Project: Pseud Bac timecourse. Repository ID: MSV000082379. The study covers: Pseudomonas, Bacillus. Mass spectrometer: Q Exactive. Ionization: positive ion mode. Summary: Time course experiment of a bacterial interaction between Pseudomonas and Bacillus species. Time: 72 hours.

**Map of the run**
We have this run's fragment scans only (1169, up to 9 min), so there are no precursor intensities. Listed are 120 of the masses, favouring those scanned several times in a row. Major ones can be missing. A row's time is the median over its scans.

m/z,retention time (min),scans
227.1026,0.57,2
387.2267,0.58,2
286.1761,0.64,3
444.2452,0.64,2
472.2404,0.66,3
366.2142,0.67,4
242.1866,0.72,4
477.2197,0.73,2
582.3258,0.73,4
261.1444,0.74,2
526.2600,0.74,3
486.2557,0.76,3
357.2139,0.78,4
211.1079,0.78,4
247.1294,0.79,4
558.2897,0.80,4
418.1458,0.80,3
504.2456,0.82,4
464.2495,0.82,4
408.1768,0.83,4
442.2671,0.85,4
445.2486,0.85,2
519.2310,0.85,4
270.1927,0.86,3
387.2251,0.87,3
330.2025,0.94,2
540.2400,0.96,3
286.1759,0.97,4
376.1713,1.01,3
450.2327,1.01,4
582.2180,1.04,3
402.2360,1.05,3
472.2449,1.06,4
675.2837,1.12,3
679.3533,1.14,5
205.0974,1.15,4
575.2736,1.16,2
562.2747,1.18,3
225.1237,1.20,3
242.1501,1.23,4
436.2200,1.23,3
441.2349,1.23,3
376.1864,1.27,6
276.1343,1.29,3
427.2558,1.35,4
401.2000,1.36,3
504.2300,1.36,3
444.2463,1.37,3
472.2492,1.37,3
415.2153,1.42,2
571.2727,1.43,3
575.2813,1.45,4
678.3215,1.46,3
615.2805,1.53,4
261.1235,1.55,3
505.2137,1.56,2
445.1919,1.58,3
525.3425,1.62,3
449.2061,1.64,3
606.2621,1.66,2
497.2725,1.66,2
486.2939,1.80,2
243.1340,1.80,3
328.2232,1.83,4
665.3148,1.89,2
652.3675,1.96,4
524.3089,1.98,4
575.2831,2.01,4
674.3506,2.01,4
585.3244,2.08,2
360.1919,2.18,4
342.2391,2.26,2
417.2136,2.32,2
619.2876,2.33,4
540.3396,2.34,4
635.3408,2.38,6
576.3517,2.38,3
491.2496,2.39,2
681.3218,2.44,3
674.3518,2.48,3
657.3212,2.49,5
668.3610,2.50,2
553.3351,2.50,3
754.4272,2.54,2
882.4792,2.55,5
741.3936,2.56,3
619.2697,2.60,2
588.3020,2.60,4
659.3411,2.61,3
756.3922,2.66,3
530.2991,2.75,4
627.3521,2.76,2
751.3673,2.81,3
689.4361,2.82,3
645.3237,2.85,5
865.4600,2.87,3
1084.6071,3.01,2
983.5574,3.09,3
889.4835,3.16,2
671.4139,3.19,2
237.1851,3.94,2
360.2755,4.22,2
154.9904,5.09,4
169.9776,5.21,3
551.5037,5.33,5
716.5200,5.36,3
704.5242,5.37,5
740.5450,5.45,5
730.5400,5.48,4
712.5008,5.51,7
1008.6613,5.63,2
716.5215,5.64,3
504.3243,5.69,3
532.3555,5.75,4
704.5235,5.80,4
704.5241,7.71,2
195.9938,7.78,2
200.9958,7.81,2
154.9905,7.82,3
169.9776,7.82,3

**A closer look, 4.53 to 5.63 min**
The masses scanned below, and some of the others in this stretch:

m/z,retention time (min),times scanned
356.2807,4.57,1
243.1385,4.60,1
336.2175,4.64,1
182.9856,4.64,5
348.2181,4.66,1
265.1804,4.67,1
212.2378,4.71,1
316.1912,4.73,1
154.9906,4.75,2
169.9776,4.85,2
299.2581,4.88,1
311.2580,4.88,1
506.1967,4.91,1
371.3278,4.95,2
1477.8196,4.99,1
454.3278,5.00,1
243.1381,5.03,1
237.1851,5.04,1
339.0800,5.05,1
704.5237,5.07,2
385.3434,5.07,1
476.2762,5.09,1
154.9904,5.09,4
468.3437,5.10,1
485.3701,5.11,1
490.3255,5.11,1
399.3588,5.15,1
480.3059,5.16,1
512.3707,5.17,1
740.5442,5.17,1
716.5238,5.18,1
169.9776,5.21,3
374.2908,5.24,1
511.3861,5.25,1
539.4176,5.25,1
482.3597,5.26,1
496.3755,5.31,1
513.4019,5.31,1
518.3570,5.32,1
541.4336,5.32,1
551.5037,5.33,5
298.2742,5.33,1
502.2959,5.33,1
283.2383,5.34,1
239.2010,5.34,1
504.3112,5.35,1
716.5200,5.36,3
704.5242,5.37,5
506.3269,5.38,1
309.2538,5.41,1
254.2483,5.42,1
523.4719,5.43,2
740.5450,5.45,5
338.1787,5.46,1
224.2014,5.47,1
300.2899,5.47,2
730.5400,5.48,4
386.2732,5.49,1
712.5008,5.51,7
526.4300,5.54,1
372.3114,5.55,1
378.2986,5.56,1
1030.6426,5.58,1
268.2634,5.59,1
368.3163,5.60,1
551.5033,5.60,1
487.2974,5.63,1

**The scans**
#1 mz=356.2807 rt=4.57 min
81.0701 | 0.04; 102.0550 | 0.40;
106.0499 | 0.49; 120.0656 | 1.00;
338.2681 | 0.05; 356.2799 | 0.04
Likely the lipid FA 17:1 amide of serine (C20H37NO4, [M+H]+). Confidence 0.82.
Fragment ions: m/z 356.2799 precursor; m/z 338.2681 C20H36NO3+; m/z 120.0656 C4H10NO3+; m/z 106.0499 C3H8NO3+; m/z 102.0550 C4H8NO2+; m/z 81.0701 C6H9+

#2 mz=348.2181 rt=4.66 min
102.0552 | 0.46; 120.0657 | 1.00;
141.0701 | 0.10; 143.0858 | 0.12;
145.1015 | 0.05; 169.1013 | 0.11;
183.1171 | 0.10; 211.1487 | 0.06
Likely formula C20H29NO4 ([M+H]+, ion C20H30NO4+). Confidence 0.71. Likely class: Carboxylic acids and derivatives.
Fragment ions: m/z 211.1487 C16H19+; m/z 183.1171 C14H15+; m/z 169.1013 C13H13+; m/z 145.1015 C11H13+; m/z 143.0858 C11H11+; m/z 141.0701 C11H9+; m/z 120.0657 C4H10NO3+; m/z 102.0552 C4H8NO2+

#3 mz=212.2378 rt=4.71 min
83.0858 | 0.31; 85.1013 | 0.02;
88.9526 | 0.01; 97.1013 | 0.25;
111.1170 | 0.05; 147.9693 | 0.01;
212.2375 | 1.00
Composition C14H30N+; not identified further. Confidence 1.00.
Fragment ions: m/z 212.2375 precursor; m/z 111.1170 C8H15+; m/z 97.1013 C7H13+; m/z 85.1013 C6H13+; m/z 83.0858 C6H11+

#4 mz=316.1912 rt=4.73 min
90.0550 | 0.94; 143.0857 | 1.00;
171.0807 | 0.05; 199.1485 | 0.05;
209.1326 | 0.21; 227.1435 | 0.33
Composition C19H26NO3+; not identified further. Confidence 0.97. Likely class: Carboxylic acids and derivatives.
Fragment ions: m/z 227.1435 C16H19O+; m/z 209.1326 C16H17+; m/z 199.1485 C15H19+; m/z 171.0807 C12H11O+; m/z 143.0857 C11H11+; m/z 90.0550 C3H8NO2+

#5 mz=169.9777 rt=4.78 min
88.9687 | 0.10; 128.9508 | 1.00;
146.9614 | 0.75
Reads as inorganic or metal-containing ion. Confidence 0.80.

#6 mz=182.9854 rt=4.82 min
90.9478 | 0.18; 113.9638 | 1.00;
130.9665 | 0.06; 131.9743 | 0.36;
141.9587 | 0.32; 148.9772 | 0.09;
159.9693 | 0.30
Reads as inorganic or metal-containing ion. Confidence 0.80.

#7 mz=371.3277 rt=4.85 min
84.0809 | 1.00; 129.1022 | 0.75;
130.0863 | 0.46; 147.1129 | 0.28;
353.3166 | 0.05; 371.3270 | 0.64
C21H42N2O3, [M+H]+, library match (level 2). SMILES CCCCCCCCCCCCCCC(=O)NC(CCCCN)C(=O)O The spectrum does not place double bonds or branches.
Fragment ions: m/z 371.3270 precursor; m/z 353.3166 C21H41N2O2+; m/z 147.1129 C6H15N2O2+; m/z 130.0863 C6H12NO2+; m/z 129.1022 C6H13N2O+; m/z 84.0809 C5H10N+

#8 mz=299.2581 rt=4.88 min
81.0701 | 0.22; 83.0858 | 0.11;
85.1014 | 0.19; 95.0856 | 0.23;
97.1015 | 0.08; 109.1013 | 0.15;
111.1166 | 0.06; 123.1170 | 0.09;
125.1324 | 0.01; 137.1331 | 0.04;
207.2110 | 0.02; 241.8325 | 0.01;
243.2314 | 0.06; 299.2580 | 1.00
Composition C18H35O3+; not identified further. Confidence 1.00.
Fragment ions: m/z 299.2580 precursor; m/z 243.2314 C15H31O2+; m/z 207.2110 C15H27+; m/z 137.1331 C10H17+; m/z 125.1324 C9H17+; m/z 123.1170 C9H15+; m/z 111.1166 C8H15+; m/z 109.1013 C8H13+; m/z 97.1015 C7H13+; m/z 95.0856 C7H11+; m/z 85.1014 C6H13+; m/z 83.0858 C6H11+; m/z 81.0701 C6H9+

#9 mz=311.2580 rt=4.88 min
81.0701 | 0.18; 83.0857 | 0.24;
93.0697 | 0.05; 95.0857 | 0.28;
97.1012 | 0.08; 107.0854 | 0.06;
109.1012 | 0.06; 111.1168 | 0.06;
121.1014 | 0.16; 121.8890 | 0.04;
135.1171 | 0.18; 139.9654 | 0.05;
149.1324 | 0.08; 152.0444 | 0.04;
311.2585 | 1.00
Composition C19H35O3+; not identified further. Confidence 1.00. Likely class: Glycerolipids.
Fragment ions: m/z 311.2585 precursor; m/z 149.1324 C11H17+; m/z 135.1171 C10H15+; m/z 121.1014 C9H13+; m/z 111.1168 C8H15+; m/z 109.1012 C8H13+; m/z 107.0854 C8H11+; m/z 97.1012 C7H13+; m/z 95.0857 C7H11+; m/z 93.0697 C7H9+; m/z 83.0857 C6H11+; m/z 81.0701 C6H9+

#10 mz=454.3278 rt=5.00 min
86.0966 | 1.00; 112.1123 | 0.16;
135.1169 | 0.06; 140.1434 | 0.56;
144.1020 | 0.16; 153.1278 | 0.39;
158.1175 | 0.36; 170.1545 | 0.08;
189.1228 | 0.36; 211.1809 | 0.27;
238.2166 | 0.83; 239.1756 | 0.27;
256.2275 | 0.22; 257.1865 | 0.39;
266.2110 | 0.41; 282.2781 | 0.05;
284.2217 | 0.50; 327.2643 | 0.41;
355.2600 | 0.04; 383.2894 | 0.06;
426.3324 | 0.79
Likely formula C24H43N3O5 ([M+H]+, ion C24H44N3O5+). Confidence 0.99. Likely class: Peptidomimetics.
Fragment ions: m/z 426.3324 C23H44N3O4+; m/z 383.2894 C21H39N2O4+; m/z 355.2600 C19H35N2O4+; m/z 327.2643 C18H35N2O3+; m/z 284.2217 C16H30NO3+; m/z 282.2781 C18H36NO+; m/z 266.2110 C16H28NO2+; m/z 257.1865 C13H25N2O3+; m/z 256.2275 C15H30NO2+; m/z 239.1756 C13H23N2O2+; m/z 238.2166 C15H28NO+; m/z 211.1809 C12H23N2O+; m/z 189.1228 C8H17N2O3+; m/z 170.1545 C10H20NO+; m/z 158.1175 C8H16NO2+; m/z 153.1278 C10H17O+; m/z 144.1020 C7H14NO2+; m/z 140.1434 C9H18N+; m/z 135.1169 C10H15+; m/z 112.1123 C7H14N+; m/z 86.0966 C5H12N+

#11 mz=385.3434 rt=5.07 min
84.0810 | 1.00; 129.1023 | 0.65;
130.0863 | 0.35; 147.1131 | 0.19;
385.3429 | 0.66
Putatively Lys-C16:0 (C22H44N2O3, [M+H]+): CCCCCCCCCCCCCCCC(=O)NC(CCCCN)C(=O)O Could also be CCCCCCCCCCCCCCCC(=O)NCCCCC(N)C(=O)O. Compound class: Organic acids and derivatives > Carboxylic acids and derivatives.
Fragment ions: m/z 385.3429 precursor; m/z 147.1131 C6H15N2O2+; m/z 130.0863 C6H12NO2+; m/z 129.1023 C6H13N2O+; m/z 84.0810 C5H10N+

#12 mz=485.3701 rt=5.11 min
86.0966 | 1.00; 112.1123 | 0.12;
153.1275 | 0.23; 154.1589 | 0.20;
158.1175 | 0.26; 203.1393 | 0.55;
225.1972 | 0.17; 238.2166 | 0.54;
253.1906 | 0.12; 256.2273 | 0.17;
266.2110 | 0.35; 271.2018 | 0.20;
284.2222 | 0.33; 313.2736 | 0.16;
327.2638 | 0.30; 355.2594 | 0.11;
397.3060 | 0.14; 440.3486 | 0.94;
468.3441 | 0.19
Likely formula C25H45N3O5 ([M+NH4]+, ion C25H49N4O5+). Confidence 0.99. Likely class: Peptidomimetics.
Fragment ions: m/z 468.3441 C25H46N3O5+; m/z 440.3486 C24H46N3O4+; m/z 397.3060 C22H41N2O4+; m/z 355.2594 C19H35N2O4+; m/z 327.2638 C18H35N2O3+; m/z 313.2736 C19H37O3+; m/z 284.2222 C16H30NO3+; m/z 271.2018 C14H27N2O3+; m/z 266.2110 C16H28NO2+; m/z 256.2273 C15H30NO2+; m/z 253.1906 C14H25N2O2+; m/z 238.2166 C15H28NO+; m/z 225.1972 C13H25N2O+; m/z 203.1393 C9H19N2O3+; m/z 158.1175 C8H16NO2+; m/z 154.1589 C10H20N+; m/z 153.1275 C10H17O+; m/z 112.1123 C7H14N+; m/z 86.0966 C5H12N+
Structure candidates for C25H45N3O5 [M+NH4]+, most likely first: 0.13 CCCCCCCC1CC(=O)NC(CC(C)C)C(=O)NC(CC(C)C)C(=O)NC(C)C(=O)O1 (in silico); 0.06 CCCCCCCC1CC(=O)NC(CC(C)C)C(=O)NC(C)C(=O)NC(CC(C)C)C(=O)O1 (in silico); 0.81 none of these

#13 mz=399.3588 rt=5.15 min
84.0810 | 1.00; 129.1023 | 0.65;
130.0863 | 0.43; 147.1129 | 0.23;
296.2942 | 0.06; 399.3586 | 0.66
[M+H]+ of Lys-C17:0 (C23H46N2O3); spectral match. CCCCCCCCCCCCCCCCC(=O)NC(CCCCN)C(=O)O Branching and double-bond position are not determined by this spectrum.
Fragment ions: m/z 399.3586 precursor; m/z 296.2942 C19H38NO+; m/z 147.1129 C6H15N2O2+; m/z 130.0863 C6H12NO2+; m/z 129.1023 C6H13N2O+; m/z 84.0810 C5H10N+

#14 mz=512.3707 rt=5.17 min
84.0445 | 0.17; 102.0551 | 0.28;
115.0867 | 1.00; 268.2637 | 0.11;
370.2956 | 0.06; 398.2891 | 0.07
Likely formula C27H49N3O6 ([M+H]+, ion C27H50N3O6+). Confidence 0.92. Likely class: Carboxylic acids and derivatives.
Fragment ions: m/z 398.2891 C22H40NO5+; m/z 370.2956 C21H40NO4+; m/z 268.2637 C17H34NO+; m/z 115.0867 C5H11N2O+; m/z 102.0551 C4H8NO2+; m/z 84.0445 C4H6NO+
Structure candidates for C27H49N3O6 [M+H]+, most likely first: 0.06 CCCCCCCCCCCCCCC(O)CC(=O)NC(CCC(=O)O)C(=O)N1CCCC1C(N)=O (in silico); 0.04 CCCCCCCCCCCCCCC(O)CC(=O)NC(CCC(=O)O)C(=O)NC1CCCNC1=O (in silico); 0.90 none of these

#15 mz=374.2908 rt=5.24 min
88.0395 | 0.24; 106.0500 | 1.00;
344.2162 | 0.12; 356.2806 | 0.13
Likely formula C20H39NO5 ([M+H]+, ion C20H40NO5+). Confidence 0.99. Likely class: Carboxylic acids and derivatives.
Fragment ions: m/z 356.2806 C20H38NO4+; m/z 106.0500 C3H8NO3+; m/z 88.0395 C3H6NO2+
Structure candidates for C20H39NO5 [M+H]+, most likely first: 0.16 CCCCCCCCCCCCCCC(O)CC(=O)NC(CO)C(=O)O (in silico); 0.84 none of these

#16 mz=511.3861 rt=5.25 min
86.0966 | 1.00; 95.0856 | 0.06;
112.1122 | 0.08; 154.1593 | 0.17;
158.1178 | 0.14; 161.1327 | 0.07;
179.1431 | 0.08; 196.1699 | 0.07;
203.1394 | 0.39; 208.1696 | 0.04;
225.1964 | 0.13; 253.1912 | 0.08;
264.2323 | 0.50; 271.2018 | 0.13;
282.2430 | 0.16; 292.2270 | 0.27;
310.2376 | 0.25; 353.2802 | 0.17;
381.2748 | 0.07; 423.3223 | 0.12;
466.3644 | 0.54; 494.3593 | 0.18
Likely formula C27H47N3O5 ([M+NH4]+, ion C27H51N4O5+). Confidence 0.97.
Fragment ions: m/z 494.3593 C27H48N3O5+; m/z 466.3644 C26H48N3O4+; m/z 423.3223 C24H43N2O4+; m/z 381.2748 C21H37N2O4+; m/z 353.2802 C20H37N2O3+; m/z 310.2376 C18H32NO3+; m/z 292.2270 C18H30NO2+; m/z 282.2430 C17H32NO2+; m/z 271.2018 C14H27N2O3+; m/z 264.2323 C17H30NO+; m/z 253.1912 C14H25N2O2+; m/z 225.1964 C13H25N2O+; m/z 208.1696 C13H22NO+; m/z 203.1394 C9H19N2O3+; m/z 196.1699 C12H22NO+; m/z 179.1431 C12H19O+; m/z 161.1327 C12H17+; m/z 158.1178 C8H16NO2+; m/z 154.1593 C10H20N+; m/z 112.1122 C7H14N+; m/z 95.0856 C7H11+; m/z 86.0966 C5H12N+

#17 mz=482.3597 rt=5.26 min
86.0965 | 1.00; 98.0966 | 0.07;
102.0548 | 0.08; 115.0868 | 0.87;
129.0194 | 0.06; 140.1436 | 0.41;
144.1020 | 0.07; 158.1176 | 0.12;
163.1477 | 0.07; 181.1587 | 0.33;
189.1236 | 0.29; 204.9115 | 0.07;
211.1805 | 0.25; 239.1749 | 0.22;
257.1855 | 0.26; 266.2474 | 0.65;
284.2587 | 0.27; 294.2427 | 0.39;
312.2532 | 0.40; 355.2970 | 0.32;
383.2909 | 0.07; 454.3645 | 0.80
Likely formula C26H47N3O5 ([M+H]+, ion C26H48N3O5+). Confidence 0.92. Likely class: Peptidomimetics.
Fragment ions: m/z 454.3645 C25H48N3O4+; m/z 383.2909 C21H39N2O4+; m/z 355.2970 C20H39N2O3+; m/z 312.2532 C18H34NO3+; m/z 294.2427 C18H32NO2+; m/z 284.2587 C17H34NO2+; m/z 266.2474 C17H32NO+; m/z 257.1855 C13H25N2O3+; m/z 239.1749 C13H23N2O2+; m/z 211.1805 C12H23N2O+; m/z 189.1236 C8H17N2O3+; m/z 181.1587 C12H21O+; m/z 163.1477 C12H19+; m/z 158.1176 C8H16NO2+; m/z 144.1020 C7H14NO2+; m/z 140.1436 C9H18N+; m/z 115.0868 C5H11N2O+; m/z 102.0548 C4H8NO2+; m/z 98.0966 C6H12N+; m/z 86.0965 C5H12N+

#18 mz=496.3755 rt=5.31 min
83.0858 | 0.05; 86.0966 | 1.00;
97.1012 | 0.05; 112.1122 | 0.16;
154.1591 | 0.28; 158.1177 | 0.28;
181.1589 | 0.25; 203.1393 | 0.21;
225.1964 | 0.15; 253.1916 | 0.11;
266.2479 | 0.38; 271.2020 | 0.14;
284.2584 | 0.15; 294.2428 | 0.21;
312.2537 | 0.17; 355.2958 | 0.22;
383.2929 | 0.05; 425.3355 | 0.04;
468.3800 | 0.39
Likely formula C27H49N3O5 ([M+H]+, ion C27H50N3O5+). Confidence 1.00. Likely class: Peptidomimetics.
Fragment ions: m/z 468.3800 C26H50N3O4+; m/z 425.3355 C24H45N2O4+; m/z 355.2958 C20H39N2O3+; m/z 312.2537 C18H34NO3+; m/z 294.2428 C18H32NO2+; m/z 284.2584 C17H34NO2+; m/z 271.2020 C14H27N2O3+; m/z 266.2479 C17H32NO+; m/z 253.1916 C14H25N2O2+; m/z 225.1964 C13H25N2O+; m/z 203.1393 C9H19N2O3+; m/z 181.1589 C12H21O+; m/z 158.1177 C8H16NO2+; m/z 154.1591 C10H20N+; m/z 112.1122 C7H14N+; m/z 97.1012 C7H13+; m/z 86.0966 C5H12N+; m/z 83.0858 C6H11+
Structure candidates for C27H49N3O5 [M+H]+, most likely first: 0.14 CCCCCCCCCC1CC(=O)NC(CC(C)C)C(=O)NC(CC(C)C)C(=O)NC(C)C(=O)O1 (in silico); 0.03 CCCCCCCCCC1CC(=O)NC(CC(C)C)C(=O)NC(C)C(=O)NC(CC(C)C)C(=O)O1 (in silico); 0.83 none of these

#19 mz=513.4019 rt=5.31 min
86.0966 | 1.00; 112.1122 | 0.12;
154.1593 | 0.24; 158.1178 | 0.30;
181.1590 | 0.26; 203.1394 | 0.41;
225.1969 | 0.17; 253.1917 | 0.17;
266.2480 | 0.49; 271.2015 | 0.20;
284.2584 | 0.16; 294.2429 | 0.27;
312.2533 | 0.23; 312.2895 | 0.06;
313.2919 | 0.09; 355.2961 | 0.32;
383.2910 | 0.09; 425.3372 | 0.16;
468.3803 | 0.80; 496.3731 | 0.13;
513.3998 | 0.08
Appears at about the same time as scan 18, and the two masses fit one molecule, C27H49N3O5, as [M+H]+ there and [M+NH4]+ here. So this ion is probably C27H53N4O5+.
Fragment ions: m/z 513.3998 precursor; m/z 496.3731 C27H50N3O5+; m/z 468.3803 C26H50N3O4+; m/z 425.3372 C24H45N2O4+; m/z 383.2910 C21H39N2O4+; m/z 355.2961 C20H39N2O3+; m/z 312.2895 C19H38NO2+; m/z 312.2533 C18H34NO3+; m/z 294.2429 C18H32NO2+; m/z 284.2584 C17H34NO2+; m/z 271.2015 C14H27N2O3+; m/z 266.2480 C17H32NO+; m/z 253.1917 C14H25N2O2+; m/z 225.1969 C13H25N2O+; m/z 203.1394 C9H19N2O3+; m/z 181.1590 C12H21O+; m/z 158.1178 C8H16NO2+; m/z 154.1593 C10H20N+; m/z 112.1122 C7H14N+; m/z 86.0966 C5H12N+

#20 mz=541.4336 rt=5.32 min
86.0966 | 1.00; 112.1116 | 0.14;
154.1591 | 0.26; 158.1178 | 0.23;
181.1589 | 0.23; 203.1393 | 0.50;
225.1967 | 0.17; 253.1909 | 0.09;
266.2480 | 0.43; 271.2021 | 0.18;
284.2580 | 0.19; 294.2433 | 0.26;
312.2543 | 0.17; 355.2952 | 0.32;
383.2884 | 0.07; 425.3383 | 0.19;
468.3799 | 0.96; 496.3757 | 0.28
Likely formula C29H53N3O5 ([M+NH4]+, ion C29H57N4O5+). Confidence 0.91. Likely class: Peptidomimetics.
Fragment ions: m/z 496.3757 C27H50N3O5+; m/z 468.3799 C26H50N3O4+; m/z 425.3383 C24H45N2O4+; m/z 355.2952 C20H39N2O3+; m/z 312.2543 C18H34NO3+; m/z 294.2433 C18H32NO2+; m/z 284.2580 C17H34NO2+; m/z 271.2021 C14H27N2O3+; m/z 266.2480 C17H32NO+; m/z 253.1909 C14H25N2O2+; m/z 225.1967 C13H25N2O+; m/z 203.1393 C9H19N2O3+; m/z 181.1589 C12H21O+; m/z 158.1178 C8H16NO2+; m/z 154.1591 C10H20N+; m/z 112.1116 C7H14N+; m/z 86.0966 C5H12N+

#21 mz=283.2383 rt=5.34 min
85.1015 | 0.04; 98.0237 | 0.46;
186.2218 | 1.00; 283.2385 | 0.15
Best ion formula, uncertain: C16H31N2O2+. Confidence 0.81.
Fragment ions: m/z 283.2385 precursor; m/z 186.2218 C12H28N+; m/z 98.0237 C4H4NO2+; m/z 85.1015 C6H13+

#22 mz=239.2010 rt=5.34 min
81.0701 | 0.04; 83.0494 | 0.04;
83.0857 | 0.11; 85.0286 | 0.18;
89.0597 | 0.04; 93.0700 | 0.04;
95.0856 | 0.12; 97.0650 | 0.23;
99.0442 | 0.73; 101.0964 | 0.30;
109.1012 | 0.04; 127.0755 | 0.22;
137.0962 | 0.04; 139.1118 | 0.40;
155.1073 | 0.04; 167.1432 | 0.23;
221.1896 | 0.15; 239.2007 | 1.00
Composition C15H27O2+; not identified further. Confidence 1.00.
Fragment ions: m/z 239.2007 precursor; m/z 221.1896 C15H25O+; m/z 167.1432 C11H19O+; m/z 155.1073 C9H15O2+; m/z 139.1118 C9H15O+; m/z 137.0962 C9H13O+; m/z 127.0755 C7H11O2+; m/z 109.1012 C8H13+; m/z 101.0964 C6H13O+; m/z 99.0442 C5H7O2+; m/z 97.0650 C6H9O+; m/z 95.0856 C7H11+; m/z 93.0700 C7H9+; m/z 85.0286 C4H5O2+; m/z 83.0857 C6H11+; m/z 83.0494 C5H7O+; m/z 81.0701 C6H9+

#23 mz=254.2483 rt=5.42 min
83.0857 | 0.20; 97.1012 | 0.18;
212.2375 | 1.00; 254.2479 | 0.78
Composition C16H32NO+; not identified further. Confidence 1.00.
Fragment ions: m/z 254.2479 precursor; m/z 212.2375 C14H30N+; m/z 97.1012 C7H13+; m/z 83.0857 C6H11+

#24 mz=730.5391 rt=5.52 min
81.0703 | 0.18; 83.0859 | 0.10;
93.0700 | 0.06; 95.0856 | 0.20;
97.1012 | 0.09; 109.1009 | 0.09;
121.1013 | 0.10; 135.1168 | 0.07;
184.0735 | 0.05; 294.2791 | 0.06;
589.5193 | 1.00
Fragments are those of a phosphatidylethanolamine. Mass fits PE 35:2, C40H76NO8P, as [M+H]+.
Fragment ions: m/z 589.5193 C38H69O4+; m/z 294.2791 C19H36NO+; m/z 135.1168 C10H15+; m/z 121.1013 C9H13+; m/z 109.1009 C8H13+; m/z 97.1012 C7H13+; m/z 95.0856 C7H11+; m/z 93.0700 C7H9+; m/z 83.0859 C6H11+; m/z 81.0703 C6H9+

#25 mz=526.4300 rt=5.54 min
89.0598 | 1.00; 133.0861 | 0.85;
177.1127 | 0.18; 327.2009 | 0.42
Likely formula C27H56O8 ([M+NH4]+, ion C27H60NO8+). Confidence 0.99. Likely class: Organooxygen compounds.
Fragment ions: m/z 327.2009 C14H31O8+
Structure candidates for C27H56O8 [M+NH4]+, most likely first: 0.19 CCCCCCCCCCCCCOCCOCCOCCOCCOCCOCCOCCO; 0.10 CCCCCCCCCCCC(C)OCCOCCOCCOCCOCCOCCOCCO (in silico); 0.71 none of these

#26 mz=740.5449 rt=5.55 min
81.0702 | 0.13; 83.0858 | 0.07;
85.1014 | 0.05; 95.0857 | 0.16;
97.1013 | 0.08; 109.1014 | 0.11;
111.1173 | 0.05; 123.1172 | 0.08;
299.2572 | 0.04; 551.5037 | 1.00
phosphatidylglycerol (or its isomer BMP); PG 32:0; C38H75O10P; [M+NH4]+.
Fragment ions: m/z 551.5037 C35H67O4+; m/z 299.2572 C18H35O3+; m/z 123.1172 C9H15+; m/z 111.1173 C8H15+; m/z 109.1014 C8H13+; m/z 97.1013 C7H13+; m/z 95.0857 C7H11+; m/z 85.1014 C6H13+; m/z 83.0858 C6H11+; m/z 81.0702 C6H9+

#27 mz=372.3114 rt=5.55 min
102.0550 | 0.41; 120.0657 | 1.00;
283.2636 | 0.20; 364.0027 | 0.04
Composition C21H42NO4+; not identified further. Confidence 1.00. Likely class: Carboxylic acids and derivatives.
Fragment ions: m/z 283.2636 C18H35O2+; m/z 120.0657 C4H10NO3+; m/z 102.0550 C4H8NO2+

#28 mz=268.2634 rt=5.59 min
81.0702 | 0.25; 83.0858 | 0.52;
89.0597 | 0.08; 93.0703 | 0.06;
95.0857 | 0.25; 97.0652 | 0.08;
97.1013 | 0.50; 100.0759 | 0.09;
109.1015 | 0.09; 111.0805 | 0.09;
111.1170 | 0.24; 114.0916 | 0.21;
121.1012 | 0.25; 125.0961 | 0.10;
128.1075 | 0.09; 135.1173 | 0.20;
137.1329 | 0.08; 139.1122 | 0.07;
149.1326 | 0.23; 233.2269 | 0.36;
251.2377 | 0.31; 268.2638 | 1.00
Composition C17H34NO+; not identified further. Confidence 1.00.
Fragment ions: m/z 268.2638 precursor; m/z 251.2377 C17H31O+; m/z 233.2269 C17H29+; m/z 139.1122 C9H15O+; m/z 137.1329 C10H17+; m/z 135.1173 C10H15+; m/z 128.1075 C7H14NO+; m/z 125.0961 C8H13O+; m/z 121.1012 C9H13+; m/z 114.0916 C6H12NO+; m/z 111.1170 C8H15+; m/z 111.0805 C7H11O+; m/z 109.1015 C8H13+; m/z 100.0759 C5H10NO+; m/z 97.1013 C7H13+; m/z 97.0652 C6H9O+; m/z 95.0857 C7H11+; m/z 93.0703 C7H9+; m/z 83.0858 C6H11+; m/z 81.0702 C6H9+

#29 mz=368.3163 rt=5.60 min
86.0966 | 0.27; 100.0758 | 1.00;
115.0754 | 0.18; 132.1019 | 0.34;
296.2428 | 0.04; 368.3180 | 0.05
Likely formula C22H41NO3 ([M+H]+, ion C22H42NO3+). Confidence 0.96. Likely class: Carboxylic acids and derivatives.
Fragment ions: m/z 368.3180 precursor; m/z 132.1019 C6H14NO2+; m/z 115.0754 C6H11O2+; m/z 100.0758 C5H10NO+; m/z 86.0966 C5H12N+

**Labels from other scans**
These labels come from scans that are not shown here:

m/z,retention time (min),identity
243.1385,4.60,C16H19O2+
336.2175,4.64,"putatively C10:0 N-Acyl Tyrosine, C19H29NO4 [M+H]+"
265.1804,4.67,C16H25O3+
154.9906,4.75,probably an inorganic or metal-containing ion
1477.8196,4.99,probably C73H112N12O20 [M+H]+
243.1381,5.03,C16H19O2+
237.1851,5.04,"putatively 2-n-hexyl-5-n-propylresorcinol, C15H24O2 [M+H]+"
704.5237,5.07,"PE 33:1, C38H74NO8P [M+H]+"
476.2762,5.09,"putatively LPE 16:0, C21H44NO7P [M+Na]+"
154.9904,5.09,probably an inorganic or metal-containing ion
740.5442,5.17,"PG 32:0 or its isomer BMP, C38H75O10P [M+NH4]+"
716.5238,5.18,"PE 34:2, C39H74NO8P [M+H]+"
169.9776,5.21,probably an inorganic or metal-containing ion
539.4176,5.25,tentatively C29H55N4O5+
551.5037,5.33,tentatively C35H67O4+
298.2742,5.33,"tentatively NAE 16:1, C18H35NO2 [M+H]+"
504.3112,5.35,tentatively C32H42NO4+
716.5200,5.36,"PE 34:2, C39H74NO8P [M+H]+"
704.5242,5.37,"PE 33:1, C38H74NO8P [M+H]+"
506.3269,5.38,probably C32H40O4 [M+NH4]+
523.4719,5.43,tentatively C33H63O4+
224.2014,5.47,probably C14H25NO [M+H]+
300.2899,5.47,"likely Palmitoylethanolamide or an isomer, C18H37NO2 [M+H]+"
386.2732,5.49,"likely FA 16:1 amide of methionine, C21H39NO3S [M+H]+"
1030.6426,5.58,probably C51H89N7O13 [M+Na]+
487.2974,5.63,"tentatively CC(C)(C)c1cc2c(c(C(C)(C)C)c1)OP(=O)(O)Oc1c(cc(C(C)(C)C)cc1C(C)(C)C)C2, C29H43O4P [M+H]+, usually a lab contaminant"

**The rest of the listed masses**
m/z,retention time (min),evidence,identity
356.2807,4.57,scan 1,"likely FA 17:1 amide of serine, C20H37NO4 [M+H]+"
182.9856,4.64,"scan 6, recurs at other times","probably an inorganic or metal-containing ion (perhaps background, or a peak's tail)"
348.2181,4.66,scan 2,probably C20H29NO4 [M+H]+
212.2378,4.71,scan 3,C14H30N+
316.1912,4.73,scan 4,C19H26NO3+
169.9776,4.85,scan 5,probably an inorganic or metal-containing ion
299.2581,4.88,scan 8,C18H35O3+
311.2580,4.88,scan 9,C19H35O3+
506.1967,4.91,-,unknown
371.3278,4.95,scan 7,"putatively CCCCCCCCCCCCCCC(=O)NC(CCCCN)C(=O)O or an isomer, C21H42N2O3 [M+H]+"
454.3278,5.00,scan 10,probably C24H43N3O5 [M+H]+
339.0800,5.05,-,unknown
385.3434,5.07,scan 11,"putatively Lys-C16:0 or an isomer, C22H44N2O3 [M+H]+"
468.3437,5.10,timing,probably [M+H]+ of the molecule that gives 485.3701 (C25H45N3O5)
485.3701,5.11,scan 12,probably C25H45N3O5 [M+NH4]+
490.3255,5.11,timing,probably [M+Na]+ of the molecule that gives 485.3701 (C25H45N3O5)
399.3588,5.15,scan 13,"putatively Lys-C17:0 or an isomer, C23H46N2O3 [M+H]+"
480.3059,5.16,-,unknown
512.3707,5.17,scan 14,probably C27H49N3O6 [M+H]+
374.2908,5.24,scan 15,probably C20H39NO5 [M+H]+
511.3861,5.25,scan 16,probably C27H47N3O5 [M+NH4]+
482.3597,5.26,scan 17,probably C26H47N3O5 [M+H]+
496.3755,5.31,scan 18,probably C27H49N3O5 [M+H]+
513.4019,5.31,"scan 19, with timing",probably [M+NH4]+ of the molecule that gives 496.3755 (C27H49N3O5)
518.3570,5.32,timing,probably [M+Na]+ of the molecule that gives 496.3755 (C27H49N3O5)
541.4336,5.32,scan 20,probably C29H53N3O5 [M+NH4]+
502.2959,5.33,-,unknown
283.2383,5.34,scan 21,tentatively C16H31N2O2+
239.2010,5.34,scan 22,C15H27O2+
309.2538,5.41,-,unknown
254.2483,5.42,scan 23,C16H32NO+
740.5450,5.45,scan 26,"PG 32:0 or its isomer BMP, C38H75O10P [M+NH4]+"
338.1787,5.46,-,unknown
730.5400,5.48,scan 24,"PE 35:2, C40H76NO8P [M+H]+"
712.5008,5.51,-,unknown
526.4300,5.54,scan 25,probably C27H56O8 [M+NH4]+
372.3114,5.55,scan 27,C21H42NO4+
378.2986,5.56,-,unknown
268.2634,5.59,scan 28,C17H34NO+
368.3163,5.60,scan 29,probably C22H41NO3 [M+H]+
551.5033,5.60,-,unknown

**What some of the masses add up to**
- At 5.11 min, 3 masses probably come from one molecule, C25H45N3O5: 485.3701 [M+NH4]+, 468.3437 [M+H]+ and 490.3255 [M+Na]+.
- At 5.31 min, 3 masses probably come from one molecule, C27H49N3O5: 496.3755 [M+H]+, 518.3570 [M+Na]+ and 513.4019 [M+NH4]+.